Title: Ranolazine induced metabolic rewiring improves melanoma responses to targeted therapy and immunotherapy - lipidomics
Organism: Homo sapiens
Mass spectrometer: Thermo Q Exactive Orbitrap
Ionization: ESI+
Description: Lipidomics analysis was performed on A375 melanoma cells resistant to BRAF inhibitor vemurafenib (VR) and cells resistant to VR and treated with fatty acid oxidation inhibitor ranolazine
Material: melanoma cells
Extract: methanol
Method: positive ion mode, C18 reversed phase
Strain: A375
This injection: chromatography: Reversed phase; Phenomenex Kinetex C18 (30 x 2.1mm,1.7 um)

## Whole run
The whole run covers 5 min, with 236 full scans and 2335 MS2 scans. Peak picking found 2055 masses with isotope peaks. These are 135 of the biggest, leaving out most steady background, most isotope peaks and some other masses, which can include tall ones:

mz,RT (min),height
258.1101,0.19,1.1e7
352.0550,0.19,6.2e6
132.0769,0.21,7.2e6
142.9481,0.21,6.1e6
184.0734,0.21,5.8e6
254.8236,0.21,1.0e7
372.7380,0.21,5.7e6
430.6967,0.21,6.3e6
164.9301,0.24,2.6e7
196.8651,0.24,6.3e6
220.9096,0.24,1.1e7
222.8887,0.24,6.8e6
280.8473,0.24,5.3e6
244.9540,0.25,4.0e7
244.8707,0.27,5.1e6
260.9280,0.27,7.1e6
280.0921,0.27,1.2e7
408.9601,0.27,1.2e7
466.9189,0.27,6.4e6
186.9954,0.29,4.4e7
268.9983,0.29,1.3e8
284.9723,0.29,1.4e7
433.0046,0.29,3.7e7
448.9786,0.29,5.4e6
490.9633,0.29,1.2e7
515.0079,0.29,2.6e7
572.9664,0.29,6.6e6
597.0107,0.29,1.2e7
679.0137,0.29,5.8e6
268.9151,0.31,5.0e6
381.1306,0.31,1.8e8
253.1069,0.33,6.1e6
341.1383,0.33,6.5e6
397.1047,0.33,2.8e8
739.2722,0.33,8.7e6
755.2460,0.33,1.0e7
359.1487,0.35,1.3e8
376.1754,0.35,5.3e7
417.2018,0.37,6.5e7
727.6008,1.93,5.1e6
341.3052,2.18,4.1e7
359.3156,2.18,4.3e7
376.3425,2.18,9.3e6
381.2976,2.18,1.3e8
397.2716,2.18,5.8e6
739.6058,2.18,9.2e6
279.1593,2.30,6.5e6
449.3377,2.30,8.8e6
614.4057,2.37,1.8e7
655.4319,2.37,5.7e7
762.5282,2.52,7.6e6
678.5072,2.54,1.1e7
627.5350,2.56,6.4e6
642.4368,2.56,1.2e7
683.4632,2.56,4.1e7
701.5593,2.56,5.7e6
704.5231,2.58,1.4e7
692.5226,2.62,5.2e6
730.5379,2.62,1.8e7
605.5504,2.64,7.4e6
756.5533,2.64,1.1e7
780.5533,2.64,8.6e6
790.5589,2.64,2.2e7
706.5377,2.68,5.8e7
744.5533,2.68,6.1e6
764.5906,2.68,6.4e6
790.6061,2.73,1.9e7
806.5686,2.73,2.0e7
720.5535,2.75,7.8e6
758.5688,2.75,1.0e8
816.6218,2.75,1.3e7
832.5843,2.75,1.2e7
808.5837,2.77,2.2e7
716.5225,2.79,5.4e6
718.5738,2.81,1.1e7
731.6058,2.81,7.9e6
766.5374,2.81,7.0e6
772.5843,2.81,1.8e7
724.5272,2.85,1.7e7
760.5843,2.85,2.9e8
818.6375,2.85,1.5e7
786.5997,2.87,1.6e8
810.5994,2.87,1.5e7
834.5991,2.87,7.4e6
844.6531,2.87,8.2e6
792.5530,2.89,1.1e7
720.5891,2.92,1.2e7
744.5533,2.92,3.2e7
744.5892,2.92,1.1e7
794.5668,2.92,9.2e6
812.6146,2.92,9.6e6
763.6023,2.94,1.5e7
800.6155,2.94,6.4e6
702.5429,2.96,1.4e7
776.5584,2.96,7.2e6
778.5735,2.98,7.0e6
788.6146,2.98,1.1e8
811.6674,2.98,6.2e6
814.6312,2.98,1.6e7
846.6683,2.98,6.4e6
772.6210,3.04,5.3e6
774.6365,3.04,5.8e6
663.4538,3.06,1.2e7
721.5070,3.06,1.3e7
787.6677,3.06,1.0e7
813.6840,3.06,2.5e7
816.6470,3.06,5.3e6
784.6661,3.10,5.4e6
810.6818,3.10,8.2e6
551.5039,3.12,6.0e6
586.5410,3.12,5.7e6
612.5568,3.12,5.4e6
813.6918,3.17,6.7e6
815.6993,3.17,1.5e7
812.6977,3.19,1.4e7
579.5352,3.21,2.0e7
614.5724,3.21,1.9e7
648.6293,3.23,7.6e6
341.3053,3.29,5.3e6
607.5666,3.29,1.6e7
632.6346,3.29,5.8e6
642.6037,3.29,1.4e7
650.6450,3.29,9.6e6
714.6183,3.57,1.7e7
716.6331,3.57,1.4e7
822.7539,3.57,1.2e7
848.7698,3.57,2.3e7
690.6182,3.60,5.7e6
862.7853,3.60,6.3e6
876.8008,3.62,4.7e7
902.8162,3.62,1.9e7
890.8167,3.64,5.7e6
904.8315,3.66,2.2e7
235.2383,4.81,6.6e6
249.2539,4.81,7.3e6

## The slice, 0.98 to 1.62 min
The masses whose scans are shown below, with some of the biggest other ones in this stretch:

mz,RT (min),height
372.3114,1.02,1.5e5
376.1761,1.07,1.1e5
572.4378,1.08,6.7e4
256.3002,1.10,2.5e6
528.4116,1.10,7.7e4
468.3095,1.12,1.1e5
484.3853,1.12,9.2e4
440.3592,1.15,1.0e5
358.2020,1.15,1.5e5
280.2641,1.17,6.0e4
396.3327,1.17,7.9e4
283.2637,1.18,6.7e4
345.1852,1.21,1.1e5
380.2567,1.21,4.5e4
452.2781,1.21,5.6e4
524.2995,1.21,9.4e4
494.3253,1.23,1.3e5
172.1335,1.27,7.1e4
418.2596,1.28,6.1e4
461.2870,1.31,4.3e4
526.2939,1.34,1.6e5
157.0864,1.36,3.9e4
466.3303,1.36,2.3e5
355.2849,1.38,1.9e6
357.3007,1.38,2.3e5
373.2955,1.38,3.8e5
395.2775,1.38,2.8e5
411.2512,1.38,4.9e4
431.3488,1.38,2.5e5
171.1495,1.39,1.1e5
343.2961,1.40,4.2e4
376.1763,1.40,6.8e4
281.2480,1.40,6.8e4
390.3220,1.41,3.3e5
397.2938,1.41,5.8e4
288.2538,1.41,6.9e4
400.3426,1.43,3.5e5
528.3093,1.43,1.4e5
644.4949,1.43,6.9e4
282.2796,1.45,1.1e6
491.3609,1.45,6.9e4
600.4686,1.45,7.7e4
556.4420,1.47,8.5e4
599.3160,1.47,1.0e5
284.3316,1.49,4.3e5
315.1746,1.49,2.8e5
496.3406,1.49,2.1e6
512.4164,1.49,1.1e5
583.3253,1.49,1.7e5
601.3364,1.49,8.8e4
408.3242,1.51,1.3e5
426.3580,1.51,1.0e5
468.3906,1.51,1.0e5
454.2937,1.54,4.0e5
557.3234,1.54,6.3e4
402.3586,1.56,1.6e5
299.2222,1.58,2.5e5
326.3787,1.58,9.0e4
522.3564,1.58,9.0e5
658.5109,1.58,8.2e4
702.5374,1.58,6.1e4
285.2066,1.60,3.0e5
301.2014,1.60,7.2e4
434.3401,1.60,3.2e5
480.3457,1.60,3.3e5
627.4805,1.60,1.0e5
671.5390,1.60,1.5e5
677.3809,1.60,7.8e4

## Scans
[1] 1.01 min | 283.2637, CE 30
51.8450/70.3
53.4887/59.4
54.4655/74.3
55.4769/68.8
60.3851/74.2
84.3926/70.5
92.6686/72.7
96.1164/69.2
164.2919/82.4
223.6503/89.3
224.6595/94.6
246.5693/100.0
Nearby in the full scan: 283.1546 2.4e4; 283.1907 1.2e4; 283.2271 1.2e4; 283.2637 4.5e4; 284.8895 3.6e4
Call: The ion is C18H35O2+. A better scan would help confirm this. Some main peaks are unassigned, so the spectrum may be mixed. The spectrum may be mixed.

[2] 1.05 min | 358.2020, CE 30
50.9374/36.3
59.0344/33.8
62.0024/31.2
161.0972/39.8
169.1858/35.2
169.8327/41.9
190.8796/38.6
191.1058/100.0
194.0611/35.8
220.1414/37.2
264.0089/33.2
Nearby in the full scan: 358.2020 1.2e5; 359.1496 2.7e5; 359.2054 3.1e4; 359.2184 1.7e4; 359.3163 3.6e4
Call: Ion formula probably C21H28NO4+. Some main peaks are unassigned, so the spectrum may be mixed.

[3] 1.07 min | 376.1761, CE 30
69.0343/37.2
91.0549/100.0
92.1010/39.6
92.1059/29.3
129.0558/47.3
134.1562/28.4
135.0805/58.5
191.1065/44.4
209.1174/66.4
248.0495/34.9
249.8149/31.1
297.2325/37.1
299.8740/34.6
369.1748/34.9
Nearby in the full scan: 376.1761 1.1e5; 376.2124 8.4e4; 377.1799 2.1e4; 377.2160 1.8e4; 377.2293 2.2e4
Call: The ion is C20H26NO6+. A better scan would help confirm this. The spectrum may be mixed.

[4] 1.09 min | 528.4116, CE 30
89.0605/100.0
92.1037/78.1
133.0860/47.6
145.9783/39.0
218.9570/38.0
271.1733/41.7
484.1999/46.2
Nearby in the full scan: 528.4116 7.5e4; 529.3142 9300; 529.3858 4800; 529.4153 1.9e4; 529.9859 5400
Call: The ion is C26H58NO9+. A better scan would help confirm this. Some main peaks are unassigned, so the spectrum may be mixed.

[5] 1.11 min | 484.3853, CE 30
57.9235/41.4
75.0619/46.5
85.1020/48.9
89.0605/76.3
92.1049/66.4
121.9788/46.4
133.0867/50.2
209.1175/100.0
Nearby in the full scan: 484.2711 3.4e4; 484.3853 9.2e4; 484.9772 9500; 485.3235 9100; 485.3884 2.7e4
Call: Ion formula probably C24H54NO8+. (p = 0.57).
Chance of each structure for C24H50O8 [M+NH4]+:
CCCCCCCCCCOCCOCCOCCOCCOCCOCCOCCO 46%
not listed 54%
Assigned peaks:
209.1175 C12H17O3+
133.0867 C6H13O3+
89.0605 C4H9O2+
85.1020 C6H13+

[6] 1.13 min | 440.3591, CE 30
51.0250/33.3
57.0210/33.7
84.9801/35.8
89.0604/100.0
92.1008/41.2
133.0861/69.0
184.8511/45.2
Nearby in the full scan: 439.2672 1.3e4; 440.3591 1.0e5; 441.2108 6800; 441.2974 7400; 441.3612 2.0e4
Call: The ion is C22H50NO7+. A better scan would help confirm this. (p = 0.97).
Assigned peaks:
133.0861 C6H13O3+
89.0604 C4H9O2+

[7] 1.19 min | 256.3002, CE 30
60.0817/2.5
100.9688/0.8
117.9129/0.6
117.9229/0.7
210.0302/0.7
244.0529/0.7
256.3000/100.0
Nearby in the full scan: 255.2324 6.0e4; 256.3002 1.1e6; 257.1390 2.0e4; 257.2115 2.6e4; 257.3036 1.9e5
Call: [M]+ of C17H38N; a weak lead is Trimethyltetradecylammonium, CCCCCCCCCCCCCC[N+](C)(C)C or something close to it.

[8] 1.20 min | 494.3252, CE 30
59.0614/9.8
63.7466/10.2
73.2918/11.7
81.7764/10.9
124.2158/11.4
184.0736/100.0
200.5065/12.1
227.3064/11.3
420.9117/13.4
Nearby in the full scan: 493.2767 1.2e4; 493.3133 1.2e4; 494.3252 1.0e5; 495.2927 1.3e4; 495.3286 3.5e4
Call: A weak lead: LPC 16:1, C24H48NO7P, [M+H]+. (p = 0.52).
Assigned peaks:
184.0736 C5H15NO4P+

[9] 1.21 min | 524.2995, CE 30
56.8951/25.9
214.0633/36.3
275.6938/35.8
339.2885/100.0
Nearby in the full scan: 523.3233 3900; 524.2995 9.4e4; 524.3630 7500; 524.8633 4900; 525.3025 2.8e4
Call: Ion formula probably C24H47NO9P+.

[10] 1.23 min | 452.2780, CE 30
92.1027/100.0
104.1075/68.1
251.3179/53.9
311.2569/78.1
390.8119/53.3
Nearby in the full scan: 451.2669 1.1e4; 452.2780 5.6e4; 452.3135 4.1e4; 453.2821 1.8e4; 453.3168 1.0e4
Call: Ion formula probably C21H43NO7P+.

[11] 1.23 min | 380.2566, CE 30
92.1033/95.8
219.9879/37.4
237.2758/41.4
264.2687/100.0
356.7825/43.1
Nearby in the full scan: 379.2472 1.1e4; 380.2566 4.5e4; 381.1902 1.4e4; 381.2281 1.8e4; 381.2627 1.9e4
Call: Ion formula probably C18H39NO5P+. Some main peaks are unassigned, so the spectrum may be mixed.

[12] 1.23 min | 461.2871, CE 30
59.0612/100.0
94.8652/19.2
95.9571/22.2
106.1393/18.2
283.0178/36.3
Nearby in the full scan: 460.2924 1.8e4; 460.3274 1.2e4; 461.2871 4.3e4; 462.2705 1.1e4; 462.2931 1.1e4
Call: Ion formula probably C22H46KO7+. Another ion of the same compound would help confirm this. Some main peaks are unassigned, so the spectrum may be mixed.

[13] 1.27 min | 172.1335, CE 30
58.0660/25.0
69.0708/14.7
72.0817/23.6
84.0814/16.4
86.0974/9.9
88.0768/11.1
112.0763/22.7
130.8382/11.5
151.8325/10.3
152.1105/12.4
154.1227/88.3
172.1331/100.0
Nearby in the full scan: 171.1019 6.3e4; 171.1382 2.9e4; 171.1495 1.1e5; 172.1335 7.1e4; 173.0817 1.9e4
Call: C9H18NO2+; most likely C9H17NO2 as [M+H]+. No structure assigned. (p = 0.74).
Assigned peaks:
172.1331 C9H18NO2+ (precursor)
154.1227 C9H16NO+
112.0763 C6H10NO+
88.0768 C4H10NO+
86.0974 C5H12N+
84.0814 C5H10N+
72.0817 C4H10N+
69.0708 C5H9+
58.0660 C3H8N+

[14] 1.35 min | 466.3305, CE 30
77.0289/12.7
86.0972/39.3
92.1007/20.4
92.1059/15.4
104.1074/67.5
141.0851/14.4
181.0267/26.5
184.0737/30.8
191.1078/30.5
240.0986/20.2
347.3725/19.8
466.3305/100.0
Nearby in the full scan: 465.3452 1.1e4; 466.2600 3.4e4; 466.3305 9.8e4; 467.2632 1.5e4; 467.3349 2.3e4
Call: A weak lead: LPC O-15:1, C23H48NO6P, [M+H]+. (p = 0.51).
Assigned peaks:
466.3305 C23H49NO6P+ (precursor)
191.1078 C12H15O2+
184.0737 C5H15NO4P+
181.0267 C5H10O5P+
104.1074 C5H14NO+
86.0972 C5H12N+

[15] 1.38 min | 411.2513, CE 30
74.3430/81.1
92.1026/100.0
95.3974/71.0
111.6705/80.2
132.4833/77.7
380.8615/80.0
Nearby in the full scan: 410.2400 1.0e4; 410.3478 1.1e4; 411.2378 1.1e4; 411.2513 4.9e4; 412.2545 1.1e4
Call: The ion is C21H40KO5+. Another ion of the same compound would help confirm this. Some main peaks are unassigned, so the spectrum may be mixed.

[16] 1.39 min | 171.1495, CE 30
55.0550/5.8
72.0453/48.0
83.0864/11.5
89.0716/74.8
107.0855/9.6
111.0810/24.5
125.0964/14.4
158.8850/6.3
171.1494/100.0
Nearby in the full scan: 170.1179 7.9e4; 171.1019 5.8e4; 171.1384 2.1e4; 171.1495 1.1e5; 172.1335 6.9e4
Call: Tentatively 3-Cyclohexyl-1,1-dimethylurea, CN(C)C(=O)NC1CCCCC1 (C9H18N2O, [M+H]+). (p = 0.64) The spectrum may be mixed.
Chance of each structure for C9H18N2O [M+H]+:
3-Cyclohexyl-1,1-dimethylurea, CN(C)C(=O)NC1CCCCC1 64%
not listed 36%
Assigned peaks:
171.1494 C9H19N2O+ (precursor)
125.0964 C8H13O+
111.0810 C7H11O+
107.0855 C8H11+
89.0716 C3H9N2O+
83.0864 C6H11+
72.0453 C3H6NO+
55.0550 C4H7+

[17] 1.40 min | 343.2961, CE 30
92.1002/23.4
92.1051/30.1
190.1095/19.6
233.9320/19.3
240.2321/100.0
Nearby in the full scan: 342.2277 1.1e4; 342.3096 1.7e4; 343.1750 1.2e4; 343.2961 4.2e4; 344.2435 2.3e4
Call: Ion formula probably C19H39N2O3+. The spectrum may be mixed.

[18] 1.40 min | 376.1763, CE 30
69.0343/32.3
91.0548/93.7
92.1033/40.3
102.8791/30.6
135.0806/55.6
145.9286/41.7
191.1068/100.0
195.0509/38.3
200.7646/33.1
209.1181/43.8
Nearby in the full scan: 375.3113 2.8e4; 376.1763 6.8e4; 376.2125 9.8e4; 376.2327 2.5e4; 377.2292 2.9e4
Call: Ion formula probably C20H26NO6+. Another ion of the same compound would help confirm this. (p = 0.88) The spectrum may be mixed.
Assigned peaks:
209.1181 C12H17O3+
191.1068 C12H15O2+
135.0806 C9H11O+
91.0548 C7H7+
69.0343 C4H5O+

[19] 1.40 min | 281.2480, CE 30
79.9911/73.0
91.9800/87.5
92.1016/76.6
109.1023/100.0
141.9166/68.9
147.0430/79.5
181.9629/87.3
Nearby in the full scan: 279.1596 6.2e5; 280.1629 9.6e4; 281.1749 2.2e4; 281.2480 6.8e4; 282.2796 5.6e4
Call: Ion formula probably C18H33O2+. Possibly formed in the source. Some main peaks are unassigned, so the spectrum may be mixed. The spectrum may be mixed.

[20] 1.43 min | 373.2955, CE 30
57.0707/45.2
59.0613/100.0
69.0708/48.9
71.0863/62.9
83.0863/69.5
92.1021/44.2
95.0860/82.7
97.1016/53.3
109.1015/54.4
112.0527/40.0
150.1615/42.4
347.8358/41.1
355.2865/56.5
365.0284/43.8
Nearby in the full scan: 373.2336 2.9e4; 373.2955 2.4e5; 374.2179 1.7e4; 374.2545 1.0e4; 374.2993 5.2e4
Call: Comes out with scan 15, and together they fit one molecule, C21H40O5, as [M+K]+ there and [M+H]+ here. So this ion is probably C21H41O5+.
Assigned peaks:
355.2865 C21H39O4+
109.1015 C8H13+
97.1016 C7H13+
95.0860 C7H11+
83.0863 C6H11+
71.0863 C5H11+
69.0708 C5H9+
57.0707 C4H9+

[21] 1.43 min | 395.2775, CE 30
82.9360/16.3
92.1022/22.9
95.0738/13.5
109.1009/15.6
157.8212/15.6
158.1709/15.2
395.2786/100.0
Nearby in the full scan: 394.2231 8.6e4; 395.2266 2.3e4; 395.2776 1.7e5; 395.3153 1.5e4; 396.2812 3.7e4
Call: Elutes with scan 15, and together they fit one molecule, C21H40O5, as [M+K]+ there and [M+Na]+ here. The ion is then C21H40NaO5+.

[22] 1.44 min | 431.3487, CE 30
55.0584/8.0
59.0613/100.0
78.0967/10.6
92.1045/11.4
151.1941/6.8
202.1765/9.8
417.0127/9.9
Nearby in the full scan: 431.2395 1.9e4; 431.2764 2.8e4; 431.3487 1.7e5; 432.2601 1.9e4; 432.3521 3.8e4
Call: Ion formula probably C23H47N2O5+. Another ion of the same compound would help confirm this. (p = 0.77).
Assigned peaks:
59.0613 C2H7N2+

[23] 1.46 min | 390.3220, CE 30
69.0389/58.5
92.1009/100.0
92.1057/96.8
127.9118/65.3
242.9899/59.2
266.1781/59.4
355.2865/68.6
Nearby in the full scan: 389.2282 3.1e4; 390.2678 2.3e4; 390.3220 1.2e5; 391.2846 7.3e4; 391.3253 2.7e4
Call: Elutes with scan 15, and together they fit one molecule, C21H40O5, as [M+K]+ there and [M+NH4]+ here. The ion is then C21H44NO5+.

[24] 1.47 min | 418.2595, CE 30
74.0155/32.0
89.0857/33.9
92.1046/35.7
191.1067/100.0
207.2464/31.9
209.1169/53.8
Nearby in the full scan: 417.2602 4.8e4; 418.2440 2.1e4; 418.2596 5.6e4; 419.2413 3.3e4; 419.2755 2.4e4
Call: Ion formula probably C24H36NO5+. Another ion of the same compound would help confirm this. The spectrum may be mixed.

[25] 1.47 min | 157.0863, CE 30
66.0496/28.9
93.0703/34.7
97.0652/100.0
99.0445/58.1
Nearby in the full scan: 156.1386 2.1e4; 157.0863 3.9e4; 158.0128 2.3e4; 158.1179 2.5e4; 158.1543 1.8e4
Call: Ion formula probably C8H13O3+. (p = 0.82) The spectrum may be mixed.
Assigned peaks:
99.0445 C5H7O2+
97.0652 C6H9O+
93.0703 C7H9+

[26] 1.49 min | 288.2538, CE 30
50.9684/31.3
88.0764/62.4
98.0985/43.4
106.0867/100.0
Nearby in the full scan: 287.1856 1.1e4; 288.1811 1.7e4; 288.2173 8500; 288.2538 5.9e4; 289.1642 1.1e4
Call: [M+H]+ of C16H33NO3; a weak lead is Lauryl diethanolamide, CCCCCCCCCCCC(=O)N(CCO)CCO or something close to it. (p = 0.52).
Assigned peaks:
106.0867 C4H12NO2+
88.0764 C4H10NO+

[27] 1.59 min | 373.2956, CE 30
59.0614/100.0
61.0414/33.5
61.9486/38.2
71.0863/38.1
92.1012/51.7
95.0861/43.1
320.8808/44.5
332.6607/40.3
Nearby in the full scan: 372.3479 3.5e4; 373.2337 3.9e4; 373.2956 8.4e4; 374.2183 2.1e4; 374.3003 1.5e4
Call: This mass peaks at the same time as that of scan 15, and the two masses fit one molecule, C21H40O5, as [M+K]+ there and [M+H]+ here. That would make the ion C21H41O5+.

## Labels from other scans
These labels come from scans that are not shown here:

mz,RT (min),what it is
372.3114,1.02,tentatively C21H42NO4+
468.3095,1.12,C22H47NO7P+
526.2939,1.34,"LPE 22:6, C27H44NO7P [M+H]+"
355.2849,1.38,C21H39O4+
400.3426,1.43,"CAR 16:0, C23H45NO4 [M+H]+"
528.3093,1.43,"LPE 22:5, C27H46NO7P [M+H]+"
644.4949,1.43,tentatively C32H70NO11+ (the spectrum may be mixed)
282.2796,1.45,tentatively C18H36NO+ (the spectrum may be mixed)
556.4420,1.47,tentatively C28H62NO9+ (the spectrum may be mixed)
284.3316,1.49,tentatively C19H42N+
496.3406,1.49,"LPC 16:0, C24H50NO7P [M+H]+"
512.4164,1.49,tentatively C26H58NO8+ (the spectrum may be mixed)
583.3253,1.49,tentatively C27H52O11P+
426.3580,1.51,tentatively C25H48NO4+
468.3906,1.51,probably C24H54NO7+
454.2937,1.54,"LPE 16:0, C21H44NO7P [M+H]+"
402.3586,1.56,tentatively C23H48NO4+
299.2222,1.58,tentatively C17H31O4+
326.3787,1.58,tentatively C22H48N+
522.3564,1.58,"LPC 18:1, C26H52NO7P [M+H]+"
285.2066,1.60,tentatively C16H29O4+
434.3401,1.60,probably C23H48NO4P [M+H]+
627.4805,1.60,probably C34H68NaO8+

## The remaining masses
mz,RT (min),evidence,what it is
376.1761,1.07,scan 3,probably C20H26NO6+ (the spectrum may be mixed)
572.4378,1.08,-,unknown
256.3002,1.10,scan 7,"tentatively Trimethyltetradecylammonium or an isomer, C17H38N [M]+, usually a lab contaminant"
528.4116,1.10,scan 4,probably C26H58NO9+ (the spectrum may be mixed)
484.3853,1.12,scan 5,tentatively C24H54NO8+
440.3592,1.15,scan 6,probably C22H50NO7+
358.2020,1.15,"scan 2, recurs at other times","tentatively C21H28NO4+ (the spectrum may be mixed) (perhaps background, or a peak's tail)"
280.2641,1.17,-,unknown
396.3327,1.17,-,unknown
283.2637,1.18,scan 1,probably C18H35O2+ (the spectrum may be mixed)
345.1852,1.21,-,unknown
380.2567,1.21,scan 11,tentatively C18H39NO5P+ (the spectrum may be mixed)
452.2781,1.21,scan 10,tentatively C21H43NO7P+
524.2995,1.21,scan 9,tentatively C24H47NO9P+
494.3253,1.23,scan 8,"tentatively LPC 16:1, C24H48NO7P [M+H]+"
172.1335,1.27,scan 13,probably C9H17NO2 [M+H]+
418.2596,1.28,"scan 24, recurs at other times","tentatively C24H36NO5+ (the spectrum may be mixed) (perhaps background, or a peak's tail)"
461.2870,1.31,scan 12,tentatively C22H46KO7+ (the spectrum may be mixed)
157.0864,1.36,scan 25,tentatively C8H13O3+ (the spectrum may be mixed)
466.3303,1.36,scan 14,"tentatively LPC O-15:1, C23H48NO6P [M+H]+"
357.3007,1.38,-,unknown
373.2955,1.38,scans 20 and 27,"C21H41O5+, which with 395.2775 and 411.2512 fits [M+H]+ of C21H40O5"
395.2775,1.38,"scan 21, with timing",probably [M+Na]+ of the molecule that gives 373.2955 (C21H40O5)
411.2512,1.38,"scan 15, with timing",probably [M+K]+ of the molecule that gives 373.2955 (C21H40O5)
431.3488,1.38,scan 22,tentatively C23H47N2O5+
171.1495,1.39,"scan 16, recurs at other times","tentatively 3-Cyclohexyl-1,1-dimethylurea, C9H18N2O [M+H]+ (the spectrum may be mixed) (perhaps background, or a peak's tail)"
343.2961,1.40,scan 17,tentatively C19H39N2O3+ (the spectrum may be mixed)
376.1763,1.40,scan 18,tentatively C20H26NO6+ (the spectrum may be mixed)
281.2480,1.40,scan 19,tentatively C18H33O2+ (the spectrum may be mixed)
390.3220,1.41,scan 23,probably C21H44NO5+ (the spectrum may be mixed)
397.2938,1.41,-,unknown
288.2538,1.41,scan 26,"tentatively Lauryl diethanolamide or an isomer, C16H33NO3 [M+H]+, usually a lab contaminant"
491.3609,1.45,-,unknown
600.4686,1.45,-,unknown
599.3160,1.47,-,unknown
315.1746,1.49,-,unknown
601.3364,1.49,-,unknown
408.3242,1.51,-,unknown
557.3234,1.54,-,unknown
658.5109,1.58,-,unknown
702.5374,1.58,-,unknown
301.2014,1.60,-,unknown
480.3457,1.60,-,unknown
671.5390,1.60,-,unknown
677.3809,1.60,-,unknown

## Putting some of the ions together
- At 1.38 min, 3 masses probably come from one molecule, C21H40O5: 373.2955 [M+H]+, 395.2775 [M+Na]+ and 411.2512 [M+K]+.